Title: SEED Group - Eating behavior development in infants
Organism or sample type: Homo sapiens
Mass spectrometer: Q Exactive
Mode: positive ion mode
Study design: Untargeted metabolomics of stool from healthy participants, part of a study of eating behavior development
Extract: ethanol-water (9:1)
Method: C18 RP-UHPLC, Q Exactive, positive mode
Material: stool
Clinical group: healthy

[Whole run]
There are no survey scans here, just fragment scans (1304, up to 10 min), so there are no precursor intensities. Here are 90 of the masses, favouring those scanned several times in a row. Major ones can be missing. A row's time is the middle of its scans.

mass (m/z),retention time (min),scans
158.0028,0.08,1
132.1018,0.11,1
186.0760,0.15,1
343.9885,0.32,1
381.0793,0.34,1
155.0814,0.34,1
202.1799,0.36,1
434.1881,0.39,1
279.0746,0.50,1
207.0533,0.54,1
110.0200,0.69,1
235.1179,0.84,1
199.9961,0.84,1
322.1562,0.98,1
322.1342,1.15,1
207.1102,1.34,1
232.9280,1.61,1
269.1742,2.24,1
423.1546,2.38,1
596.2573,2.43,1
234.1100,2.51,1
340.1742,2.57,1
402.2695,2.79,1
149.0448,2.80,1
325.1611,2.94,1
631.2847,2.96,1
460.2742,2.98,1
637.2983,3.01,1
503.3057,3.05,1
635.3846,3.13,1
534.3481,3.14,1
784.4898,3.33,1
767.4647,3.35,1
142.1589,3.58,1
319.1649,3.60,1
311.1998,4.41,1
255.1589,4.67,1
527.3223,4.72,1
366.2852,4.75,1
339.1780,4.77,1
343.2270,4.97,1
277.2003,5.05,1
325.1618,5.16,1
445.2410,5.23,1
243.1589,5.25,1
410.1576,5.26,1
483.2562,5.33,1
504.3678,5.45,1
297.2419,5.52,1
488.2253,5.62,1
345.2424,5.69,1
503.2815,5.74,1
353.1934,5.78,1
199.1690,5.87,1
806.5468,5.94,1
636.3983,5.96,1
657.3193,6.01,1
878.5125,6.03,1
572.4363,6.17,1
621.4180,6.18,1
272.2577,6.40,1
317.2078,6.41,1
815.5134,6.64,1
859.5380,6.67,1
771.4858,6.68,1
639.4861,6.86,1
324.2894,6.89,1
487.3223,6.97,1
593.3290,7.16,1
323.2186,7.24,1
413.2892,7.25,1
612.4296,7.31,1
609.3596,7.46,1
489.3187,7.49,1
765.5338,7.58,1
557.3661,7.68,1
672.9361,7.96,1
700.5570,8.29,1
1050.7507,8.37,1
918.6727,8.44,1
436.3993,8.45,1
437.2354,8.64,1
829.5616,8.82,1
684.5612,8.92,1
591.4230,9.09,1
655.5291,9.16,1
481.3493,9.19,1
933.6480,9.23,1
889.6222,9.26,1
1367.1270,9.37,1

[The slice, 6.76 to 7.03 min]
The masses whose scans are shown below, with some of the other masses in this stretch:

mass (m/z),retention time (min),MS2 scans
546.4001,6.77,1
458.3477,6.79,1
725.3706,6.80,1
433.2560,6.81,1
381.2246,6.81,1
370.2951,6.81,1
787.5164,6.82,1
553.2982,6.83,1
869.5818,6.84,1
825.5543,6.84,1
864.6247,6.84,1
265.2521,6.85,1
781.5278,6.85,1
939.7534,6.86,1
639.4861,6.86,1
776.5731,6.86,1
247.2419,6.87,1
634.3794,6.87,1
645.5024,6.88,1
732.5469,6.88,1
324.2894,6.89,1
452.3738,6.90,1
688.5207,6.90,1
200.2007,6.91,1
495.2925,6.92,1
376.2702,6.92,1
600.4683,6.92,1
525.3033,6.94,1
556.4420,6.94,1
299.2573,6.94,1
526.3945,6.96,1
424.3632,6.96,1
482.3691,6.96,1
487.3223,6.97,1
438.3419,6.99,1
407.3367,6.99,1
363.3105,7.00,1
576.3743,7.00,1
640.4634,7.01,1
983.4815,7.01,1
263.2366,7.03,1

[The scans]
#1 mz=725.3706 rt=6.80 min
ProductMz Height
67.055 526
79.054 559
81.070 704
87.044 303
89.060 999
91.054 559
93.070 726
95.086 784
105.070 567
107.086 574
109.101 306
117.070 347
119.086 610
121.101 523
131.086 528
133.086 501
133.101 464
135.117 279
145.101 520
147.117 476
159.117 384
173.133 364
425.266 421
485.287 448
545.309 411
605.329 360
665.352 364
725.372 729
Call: Formula only (level 4): C37H56O14, [M+H]+.
Peak assignments:
m/z 725.372 C37H57O14+ precursor
m/z 665.352 C35H53O12+ loss of C2H4O2
m/z 605.329 C33H49O10+ loss of C4H8O4
m/z 545.309 C31H45O8+ loss of C6H12O6
m/z 425.266 C27H37O4+
m/z 173.133 C13H17+
m/z 159.117 C12H15+
m/z 147.117 C11H15+
m/z 145.101 C11H13+
m/z 135.117 C10H15+
m/z 131.086 C10H11+
m/z 121.101 C9H13+
m/z 119.086 C9H11+
m/z 117.070 C9H9+
m/z 109.101 C8H13+
m/z 107.086 C8H11+
m/z 105.070 C8H9+
m/z 95.086 C7H11+
m/z 93.070 C7H9+
m/z 91.054 C7H7+
m/z 89.060 C4H9O2+
m/z 87.044 C4H7O2+
m/z 81.070 C6H9+
m/z 79.054 C6H7+
m/z 67.055 C5H7+

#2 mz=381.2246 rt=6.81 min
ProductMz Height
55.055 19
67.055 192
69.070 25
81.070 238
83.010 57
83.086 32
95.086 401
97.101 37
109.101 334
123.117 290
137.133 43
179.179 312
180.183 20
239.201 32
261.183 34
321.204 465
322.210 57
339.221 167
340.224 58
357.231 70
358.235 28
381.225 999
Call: Ion C19H34NaO6+, likely [M+Na]+ of C19H34O6; structure open. (p = 0.98).
Ranked candidates for C19H34O6 [M+Na]+:
CCCCCCCCCCC(OC(C)=O)C(COC(C)=O)OC(C)=O (in silico): 0.10
(8,10-diacetyloxy-5,7,9-trimethyldecyl) acetate, CC(=O)OCCCCC(C)CC(C)C(OC(C)=O)C(C)COC(C)=O: 0.07
2,2-bis(acetyloxymethyl)undecyl acetate, CCCCCCCCCC(COC(C)=O)(COC(C)=O)COC(C)=O: 0.03
other: 0.80
Peak assignments:
m/z 381.225 C19H34NaO6+ precursor
m/z 321.204 C17H30NaO4+ loss of C2H4O2
m/z 261.183 C15H26NaO2+ loss of C4H8O4
m/z 239.201 C15H27O2+ loss of C4H7NaO4
m/z 179.179 C13H23+
m/z 137.133 C10H17+
m/z 123.117 C9H15+
m/z 109.101 C8H13+
m/z 97.101 C7H13+
m/z 95.086 C7H11+
m/z 83.086 C6H11+
m/z 83.010 C2H4NaO2+
m/z 81.070 C6H9+
m/z 69.070 C5H9+
m/z 67.055 C5H7+
m/z 55.055 C4H7+

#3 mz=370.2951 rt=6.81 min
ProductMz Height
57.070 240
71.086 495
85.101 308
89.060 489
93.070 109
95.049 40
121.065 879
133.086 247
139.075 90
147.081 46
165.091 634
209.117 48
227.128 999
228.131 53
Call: Ion C21H40NO4+, likely [M+NH4]+ of C21H36O4; structure open. (p = 0.97). Likely class: Phenol ethers.
Ranked candidates for C21H36O4 [M+NH4]+:
CCCCCCC(C)(C)c1ccc(OCCOCCOCCO)cc1: 0.29
other: 0.71
Peak assignments:
m/z 227.128 C12H19O4+ loss of C9H21N
m/z 165.091 C10H13O2+
m/z 147.081 C10H11O+
m/z 139.075 C8H11O2+
m/z 121.065 C8H9O+
m/z 95.049 C6H7O+
m/z 93.070 C7H9+
m/z 85.101 C6H13+
m/z 71.086 C5H11+
m/z 57.070 C4H9+

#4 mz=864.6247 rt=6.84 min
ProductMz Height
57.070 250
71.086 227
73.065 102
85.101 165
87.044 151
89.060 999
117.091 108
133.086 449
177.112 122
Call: Ion C42H90NO16+, likely [M+NH4]+ of C42H86O16; structure open. (p = 0.91). Likely class: Organooxygen compounds.
Peak assignments:
m/z 177.112 C8H17O4+
m/z 117.091 C6H13O2+
m/z 89.060 C4H9O2+
m/z 87.044 C4H7O2+
m/z 85.101 C6H13+
m/z 73.065 C4H9O+
m/z 71.086 C5H11+
m/z 57.070 C4H9+

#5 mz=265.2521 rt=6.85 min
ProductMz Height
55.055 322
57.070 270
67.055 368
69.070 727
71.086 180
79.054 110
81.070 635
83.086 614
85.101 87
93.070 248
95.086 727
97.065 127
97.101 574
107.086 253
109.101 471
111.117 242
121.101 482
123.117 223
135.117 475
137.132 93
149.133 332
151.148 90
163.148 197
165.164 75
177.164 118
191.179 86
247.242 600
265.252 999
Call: Ion formula C18H33O+; adduct and structure open. (p = 1.00). Likely class: Fatty Acyls.
Peak assignments:
m/z 265.252 C18H33O+ precursor
m/z 247.242 C18H31+ loss of H2O
m/z 191.179 C14H23+ loss of C4H10O
m/z 177.164 C13H21+ loss of C5H12O
m/z 165.164 C12H21+ loss of C6H12O
m/z 163.148 C12H19+ loss of C6H14O
m/z 151.148 C11H19+ loss of C7H14O
m/z 149.133 C11H17+ loss of C7H16O
m/z 137.132 C10H17+ loss of C8H16O
m/z 135.117 C10H15+ loss of C8H18O
m/z 123.117 C9H15+ loss of C9H18O
m/z 121.101 C9H13+ loss of C9H20O
m/z 111.117 C8H15+ loss of C10H18O
m/z 109.101 C8H13+ loss of C10H20O
m/z 107.086 C8H11+ loss of C10H22O
m/z 97.101 C7H13+ loss of C11H20O
m/z 97.065 C6H9O+ loss of C12H24
m/z 95.086 C7H11+ loss of C11H22O
m/z 93.070 C7H9+ loss of C11H24O
m/z 85.101 C6H13+ loss of C12H20O
m/z 83.086 C6H11+ loss of C12H22O
m/z 81.070 C6H9+ loss of C12H24O
m/z 79.054 C6H7+ loss of C12H26O
m/z 71.086 C5H11+ loss of C13H22O
m/z 69.070 C5H9+ loss of C13H24O
m/z 67.055 C5H7+ loss of C13H26O
m/z 57.070 C4H9+
m/z 55.055 C4H7+

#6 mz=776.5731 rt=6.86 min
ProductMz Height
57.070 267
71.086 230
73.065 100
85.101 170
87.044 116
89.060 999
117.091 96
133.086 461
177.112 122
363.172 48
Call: Ion C38H82NO14+, likely [M+NH4]+ of C38H78O14; structure open. (p = 0.93). Likely class: Organooxygen compounds.
Ranked candidates for C38H78O14 [M+NH4]+:
CCCCCCCCCCCCOCCOCCOCCOCCOCCOCCOCCOCCOCCOCCOCCOCCOCCO: 0.47
other: 0.53
Peak assignments:
m/z 177.112 C8H17O4+
m/z 117.091 C6H13O2+
m/z 89.060 C4H9O2+
m/z 87.044 C4H7O2+
m/z 85.101 C6H13+
m/z 73.065 C4H9O+
m/z 71.086 C5H11+
m/z 57.070 C4H9+

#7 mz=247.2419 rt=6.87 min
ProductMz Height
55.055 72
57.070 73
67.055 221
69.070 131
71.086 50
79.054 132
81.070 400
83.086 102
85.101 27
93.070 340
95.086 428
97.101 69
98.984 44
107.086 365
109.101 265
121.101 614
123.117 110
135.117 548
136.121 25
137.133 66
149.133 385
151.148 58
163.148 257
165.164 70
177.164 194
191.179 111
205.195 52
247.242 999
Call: Ion formula C18H31+; adduct and structure open. (p = 1.00).
Peak assignments:
m/z 247.242 C18H31+ precursor
m/z 205.195 C15H25+ loss of C3H6
m/z 191.179 C14H23+ loss of C4H8
m/z 177.164 C13H21+ loss of C5H10
m/z 165.164 C12H21+ loss of C6H10
m/z 163.148 C12H19+ loss of C6H12
m/z 151.148 C11H19+ loss of C7H12
m/z 149.133 C11H17+ loss of C7H14
m/z 137.133 C10H17+ loss of C8H14
m/z 135.117 C10H15+ loss of C8H16
m/z 123.117 C9H15+ loss of C9H16
m/z 121.101 C9H13+ loss of C9H18
m/z 109.101 C8H13+ loss of C10H18
m/z 107.086 C8H11+ loss of C10H20
m/z 97.101 C7H13+ loss of C11H18
m/z 95.086 C7H11+ loss of C11H20
m/z 93.070 C7H9+ loss of C11H22
m/z 85.101 C6H13+ loss of C12H18
m/z 83.086 C6H11+ loss of C12H20
m/z 81.070 C6H9+ loss of C12H22
m/z 79.054 C6H7+ loss of C12H24
m/z 71.086 C5H11+ loss of C13H20
m/z 69.070 C5H9+ loss of C13H22
m/z 67.055 C5H7+ loss of C13H24
m/z 57.070 C4H9+ loss of C14H22
m/z 55.055 C4H7+ loss of C14H24

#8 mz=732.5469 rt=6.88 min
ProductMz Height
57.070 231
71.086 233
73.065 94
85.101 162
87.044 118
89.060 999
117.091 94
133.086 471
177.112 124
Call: Ion C36H78NO13+, likely [M+NH4]+ of C36H74O13; structure open. (p = 0.91). Likely class: Organooxygen compounds.
Ranked candidates for C36H74O13 [M+NH4]+:
CCCCCCCCCCCCOCCOCCOCCOCCOCCOCCOCCOCCOCCOCCOCCOCCO: 0.46
other: 0.54
Peak assignments:
m/z 177.112 C8H17O4+
m/z 117.091 C6H13O2+
m/z 89.060 C4H9O2+
m/z 87.044 C4H7O2+
m/z 85.101 C6H13+
m/z 73.065 C4H9O+
m/z 71.086 C5H11+
m/z 57.070 C4H9+

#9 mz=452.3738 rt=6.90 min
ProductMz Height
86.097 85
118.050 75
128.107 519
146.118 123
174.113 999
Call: Level 4: C27H50NO4+.
Peak assignments:
m/z 174.113 C8H16NO3+
m/z 146.118 C7H16NO2+
m/z 128.107 C7H14NO+
m/z 118.050 C4H8NO3+
m/z 86.097 C5H12N+

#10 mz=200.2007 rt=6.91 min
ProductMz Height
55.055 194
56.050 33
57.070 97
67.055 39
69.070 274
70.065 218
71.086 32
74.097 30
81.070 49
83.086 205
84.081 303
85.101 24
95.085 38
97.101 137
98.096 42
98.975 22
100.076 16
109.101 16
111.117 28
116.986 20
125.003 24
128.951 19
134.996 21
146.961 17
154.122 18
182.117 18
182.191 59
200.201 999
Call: Ion C12H26NO+, likely [M+H]+ of C12H25NO; structure open. (p = 0.86).
Peak assignments:
m/z 200.201 C12H26NO+ precursor
m/z 182.191 C12H24N+ loss of H2O
m/z 111.117 C8H15+ loss of C4H11NO
m/z 109.101 C8H13+
m/z 100.076 C5H10NO+ loss of C7H16
m/z 98.096 C6H12N+ loss of C6H14O
m/z 97.101 C7H13+ loss of C5H13NO
m/z 95.085 C7H11+
m/z 85.101 C6H13+ loss of C6H13NO
m/z 84.081 C5H10N+ loss of C7H16O
m/z 83.086 C6H11+ loss of C6H15NO
m/z 81.070 C6H9+
m/z 74.097 C4H12N+ loss of C8H14O
m/z 71.086 C5H11+ loss of C7H15NO
m/z 70.065 C4H8N+ loss of C8H18O
m/z 69.070 C5H9+ loss of C7H17NO
m/z 67.055 C5H7+
m/z 57.070 C4H9+ loss of C8H17NO
m/z 56.050 C3H6N+ loss of C9H20O
m/z 55.055 C4H7+ loss of C8H19NO

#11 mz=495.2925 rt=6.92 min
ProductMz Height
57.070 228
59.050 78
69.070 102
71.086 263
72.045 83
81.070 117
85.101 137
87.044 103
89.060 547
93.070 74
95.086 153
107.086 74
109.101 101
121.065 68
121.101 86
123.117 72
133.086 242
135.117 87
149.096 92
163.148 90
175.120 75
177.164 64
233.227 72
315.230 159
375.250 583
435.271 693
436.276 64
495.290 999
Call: Ion C25H44NaO8+, likely [M+Na]+ of C25H44O8; structure open. (p = 0.97).
Peak assignments:
m/z 495.290 C25H44NaO8+ precursor
m/z 435.271 C23H40NaO6+ loss of C2H4O2
m/z 375.250 C21H36NaO4+ loss of C4H8O4
m/z 315.230 C19H32NaO2+ loss of C6H12O6
m/z 233.227 C17H29+
m/z 177.164 C13H21+
m/z 163.148 C12H19+
m/z 149.096 C10H13O+
m/z 135.117 C10H15+
m/z 123.117 C9H15+
m/z 121.101 C9H13+
m/z 121.065 C8H9O+
m/z 109.101 C8H13+
m/z 107.086 C8H11+
m/z 95.086 C7H11+
m/z 93.070 C7H9+
m/z 89.060 C4H9O2+
m/z 87.044 C4H7O2+
m/z 85.101 C6H13+
m/z 81.070 C6H9+
m/z 71.086 C5H11+
m/z 69.070 C5H9+
m/z 59.050 C3H7O+
m/z 57.070 C4H9+

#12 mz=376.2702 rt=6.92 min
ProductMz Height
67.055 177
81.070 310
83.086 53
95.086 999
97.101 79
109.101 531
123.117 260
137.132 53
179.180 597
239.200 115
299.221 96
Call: Ion C19H38NO6+, likely [M+NH4]+ of C19H34O6; structure open. (p = 1.00).
Ranked candidates for C19H34O6 [M+NH4]+:
(8,10-diacetyloxy-5,7,9-trimethyldecyl) acetate, CC(=O)OCCCCC(C)CC(C)C(OC(C)=O)C(C)COC(C)=O: 0.08
2,2-bis(acetyloxymethyl)undecyl acetate, CCCCCCCCCC(COC(C)=O)(COC(C)=O)COC(C)=O: 0.06
CCCCCCCCCCC(OC(C)=O)C(COC(C)=O)OC(C)=O (in silico): 0.03
other: 0.83
Peak assignments:
m/z 299.221 C17H31O4+ loss of C2H7NO2
m/z 239.200 C15H27O2+ loss of C4H11NO4
m/z 179.180 C13H23+ loss of C6H15NO6
m/z 137.132 C10H17+
m/z 123.117 C9H15+
m/z 109.101 C8H13+
m/z 97.101 C7H13+
m/z 95.086 C7H11+
m/z 83.086 C6H11+
m/z 81.070 C6H9+
m/z 67.055 C5H7+

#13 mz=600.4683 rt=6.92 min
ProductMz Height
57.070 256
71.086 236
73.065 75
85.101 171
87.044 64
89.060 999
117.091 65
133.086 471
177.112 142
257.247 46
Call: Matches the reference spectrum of Polidocanol. Formula C30H62O10, ion [M+NH4]+, structure CCCCCCCCCCCCOCCOCCOCCOCCOCCOCCOCCOCCOCCO. Branching and double-bond position are not determined by this spectrum. Compound class: Organic oxygen compounds / Organooxygen compounds.
Peak assignments:
m/z 257.247 C16H33O2+
m/z 177.112 C8H17O4+
m/z 117.091 C6H13O2+
m/z 89.060 C4H9O2+
m/z 87.044 C4H7O2+
m/z 85.101 C6H13+
m/z 73.065 C4H9O+
m/z 71.086 C5H11+
m/z 57.070 C4H9+

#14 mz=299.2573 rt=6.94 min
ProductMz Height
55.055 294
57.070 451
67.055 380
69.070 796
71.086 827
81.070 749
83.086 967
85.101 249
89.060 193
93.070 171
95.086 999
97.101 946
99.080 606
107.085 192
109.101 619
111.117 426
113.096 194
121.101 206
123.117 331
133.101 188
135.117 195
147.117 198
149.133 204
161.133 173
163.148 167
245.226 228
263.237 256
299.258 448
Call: Ion formula C18H35O3+; adduct and structure open. (p = 1.00).
Peak assignments:
m/z 299.258 C18H35O3+ precursor
m/z 263.237 C18H31O+ loss of 2 H2O
m/z 245.226 C18H29+ loss of 3 H2O
m/z 163.148 C12H19+
m/z 161.133 C12H17+
m/z 149.133 C11H17+
m/z 147.117 C11H15+
m/z 135.117 C10H15+
m/z 123.117 C9H15+ loss of C9H20O3
m/z 121.101 C9H13+
m/z 113.096 C7H13O+ loss of C11H22O2
m/z 111.117 C8H15+ loss of C10H20O3
m/z 109.101 C8H13+ loss of C10H22O3
m/z 107.085 C8H11+
m/z 99.080 C6H11O+
m/z 97.101 C7H13+
m/z 95.086 C7H11+
m/z 93.070 C7H9+
m/z 85.101 C6H13+
m/z 83.086 C6H11+
m/z 81.070 C6H9+
m/z 71.086 C5H11+
m/z 69.070 C5H9+
m/z 67.055 C5H7+
m/z 57.070 C4H9+
m/z 55.055 C4H7+

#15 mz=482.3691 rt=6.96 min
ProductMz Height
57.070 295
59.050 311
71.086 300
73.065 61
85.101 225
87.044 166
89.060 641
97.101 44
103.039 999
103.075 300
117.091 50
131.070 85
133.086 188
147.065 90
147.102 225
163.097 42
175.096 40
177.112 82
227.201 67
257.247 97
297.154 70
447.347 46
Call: Ion C24H52NO8+, likely [M+NH4]+ of C24H48O8; structure open. (p = 0.97).
Ranked candidates for C24H48O8 [M+NH4]+:
3,6,9,12,15,18-Hexaoxatriacontanoic acid, CCCCCCCCCCCCOCCOCCOCCOCCOCCOCC(=O)O: 0.24
CCCCCCCCOCCOCCOCCOCCOCCOCC(=O)OC(C)(C)C: 0.07
other: 0.69
Peak assignments:
m/z 297.154 C12H25O8+ loss of C12H27N
m/z 257.247 C16H33O2+
m/z 227.201 C14H27O2+
m/z 177.112 C8H17O4+
m/z 175.096 C8H15O4+
m/z 163.097 C7H15O4+
m/z 147.102 C7H15O3+
m/z 147.065 C6H11O4+
m/z 131.070 C6H11O3+
m/z 117.091 C6H13O2+
m/z 103.075 C5H11O2+
m/z 103.039 C4H7O3+
m/z 97.101 C7H13+
m/z 89.060 C4H9O2+
m/z 87.044 C4H7O2+
m/z 85.101 C6H13+
m/z 73.065 C4H9O+
m/z 71.086 C5H11+
m/z 59.050 C3H7O+
m/z 57.070 C4H9+

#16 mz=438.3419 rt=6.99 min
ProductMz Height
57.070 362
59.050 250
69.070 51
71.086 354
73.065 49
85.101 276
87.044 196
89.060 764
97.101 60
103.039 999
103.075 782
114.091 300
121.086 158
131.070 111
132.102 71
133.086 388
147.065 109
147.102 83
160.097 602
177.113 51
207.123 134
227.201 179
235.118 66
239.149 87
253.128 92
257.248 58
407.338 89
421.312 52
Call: Ion formula C22H48NO7+; adduct and structure open. (p = 0.99).
Peak assignments:
m/z 257.248 C16H33O2+ loss of C6H15NO5
m/z 253.128 C10H21O7+ loss of C12H27N
m/z 239.149 C10H23O6+ loss of C12H25NO
m/z 235.118 C10H19O6+
m/z 227.201 C14H27O2+
m/z 207.123 C9H19O5+
m/z 177.113 C8H17O4+
m/z 160.097 C7H14NO3+
m/z 147.102 C7H15O3+
m/z 147.065 C6H11O4+
m/z 131.070 C6H11O3+
m/z 121.086 C5H13O3+
m/z 103.075 C5H11O2+
m/z 103.039 C4H7O3+
m/z 97.101 C7H13+
m/z 89.060 C4H9O2+
m/z 87.044 C4H7O2+
m/z 85.101 C6H13+
m/z 73.065 C4H9O+
m/z 71.086 C5H11+
m/z 69.070 C5H9+
m/z 59.050 C3H7O+
m/z 57.070 C4H9+

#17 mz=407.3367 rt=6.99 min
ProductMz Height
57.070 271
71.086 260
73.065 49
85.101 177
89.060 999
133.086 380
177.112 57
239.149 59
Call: Putatively Laureth-5 (C22H46O6, [M+H]+): CCCCCCCCCCCCOCCOCCOCCOCCOCCO The spectrum does not place double bonds or branches. Compound class: Organooxygen compounds.
Peak assignments:
m/z 239.149 C10H23O6+ loss of C12H24
m/z 85.101 C6H13+
m/z 73.065 C4H9O+
m/z 71.086 C5H11+
m/z 57.070 C4H9+

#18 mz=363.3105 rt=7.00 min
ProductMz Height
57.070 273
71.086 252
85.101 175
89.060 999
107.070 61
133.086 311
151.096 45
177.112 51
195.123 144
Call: 3,6,9,12-Tetraoxatetracosan-1-ol, C20H42O5, [M+H]+, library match (level 2). SMILES CCCCCCCCCCCCOCCOCCOCCOCCO Chain, branch and double-bond positions are not determined.
Peak assignments:
m/z 195.123 C8H19O5+ loss of C12H24
m/z 151.096 C6H15O4+
m/z 107.070 C4H11O3+
m/z 85.101 C6H13+
m/z 71.086 C5H11+
m/z 57.070 C4H9+

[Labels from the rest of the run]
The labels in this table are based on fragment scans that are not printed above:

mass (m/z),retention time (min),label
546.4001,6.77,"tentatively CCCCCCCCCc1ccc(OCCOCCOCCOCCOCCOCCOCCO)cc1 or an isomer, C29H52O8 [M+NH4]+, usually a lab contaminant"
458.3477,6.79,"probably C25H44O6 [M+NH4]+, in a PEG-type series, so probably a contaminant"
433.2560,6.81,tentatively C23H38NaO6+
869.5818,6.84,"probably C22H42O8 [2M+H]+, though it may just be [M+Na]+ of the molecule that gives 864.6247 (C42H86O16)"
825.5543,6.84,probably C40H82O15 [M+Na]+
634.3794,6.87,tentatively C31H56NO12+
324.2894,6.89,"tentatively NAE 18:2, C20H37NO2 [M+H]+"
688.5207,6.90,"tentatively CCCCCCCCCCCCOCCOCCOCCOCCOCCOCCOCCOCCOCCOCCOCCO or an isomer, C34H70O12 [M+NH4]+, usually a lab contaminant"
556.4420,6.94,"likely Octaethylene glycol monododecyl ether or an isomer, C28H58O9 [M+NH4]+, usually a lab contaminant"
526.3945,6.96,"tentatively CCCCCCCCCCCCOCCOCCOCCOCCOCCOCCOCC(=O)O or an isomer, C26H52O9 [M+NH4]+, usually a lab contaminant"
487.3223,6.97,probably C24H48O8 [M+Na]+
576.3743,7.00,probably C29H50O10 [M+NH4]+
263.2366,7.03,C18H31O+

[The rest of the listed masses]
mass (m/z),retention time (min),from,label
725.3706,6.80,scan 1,probably C37H56O14 [M+H]+
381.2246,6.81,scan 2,probably C19H34O6 [M+Na]+
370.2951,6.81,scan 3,"probably C21H36O4 [M+NH4]+, in a PEG-type series, so probably a contaminant"
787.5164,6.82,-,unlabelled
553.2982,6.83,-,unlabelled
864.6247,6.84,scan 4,probably C42H86O16 [M+NH4]+
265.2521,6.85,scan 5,C18H33O+
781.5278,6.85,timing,probably [M+Na]+ of the molecule that gives 776.5731 (C38H78O14)
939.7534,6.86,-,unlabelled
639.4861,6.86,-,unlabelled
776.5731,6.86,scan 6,probably C38H78O14 [M+NH4]+
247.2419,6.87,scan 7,C18H31+
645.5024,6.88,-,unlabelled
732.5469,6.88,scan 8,probably C36H74O13 [M+NH4]+
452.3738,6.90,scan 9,C27H50NO4+
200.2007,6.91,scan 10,probably C12H25NO [M+H]+
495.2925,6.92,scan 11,probably C25H44O8 [M+Na]+
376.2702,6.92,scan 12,probably C19H34O6 [M+NH4]+
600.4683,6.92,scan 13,"putatively Polidocanol or an isomer, C30H62O10 [M+NH4]+, usually a lab contaminant"
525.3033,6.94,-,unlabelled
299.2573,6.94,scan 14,C18H35O3+
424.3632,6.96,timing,"probably [M+NH4]+ of the molecule that gives 407.3367 (putatively Laureth-5 or an isomer), usually a lab contaminant"
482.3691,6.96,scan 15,probably C24H48O8 [M+NH4]+
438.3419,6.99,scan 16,C22H48NO7+
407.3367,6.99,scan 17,"putatively Laureth-5 or an isomer, C22H46O6 [M+H]+, usually a lab contaminant"
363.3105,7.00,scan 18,"putatively 3,6,9,12-Tetraoxatetracosan-1-ol or an isomer, C20H42O5 [M+H]+, usually a lab contaminant"
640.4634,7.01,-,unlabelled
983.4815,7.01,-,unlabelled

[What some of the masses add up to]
- At 6.86 min, 2 masses probably come from one molecule, C38H78O14: 776.5731 [M+NH4]+ and 781.5278 [M+Na]+.
- At 6.99 min, 2 masses probably come from one molecule, putatively Laureth-5 or an isomer (C22H46O6), usually a lab contaminant: 407.3367 [M+H]+ and 424.3632 [M+NH4]+.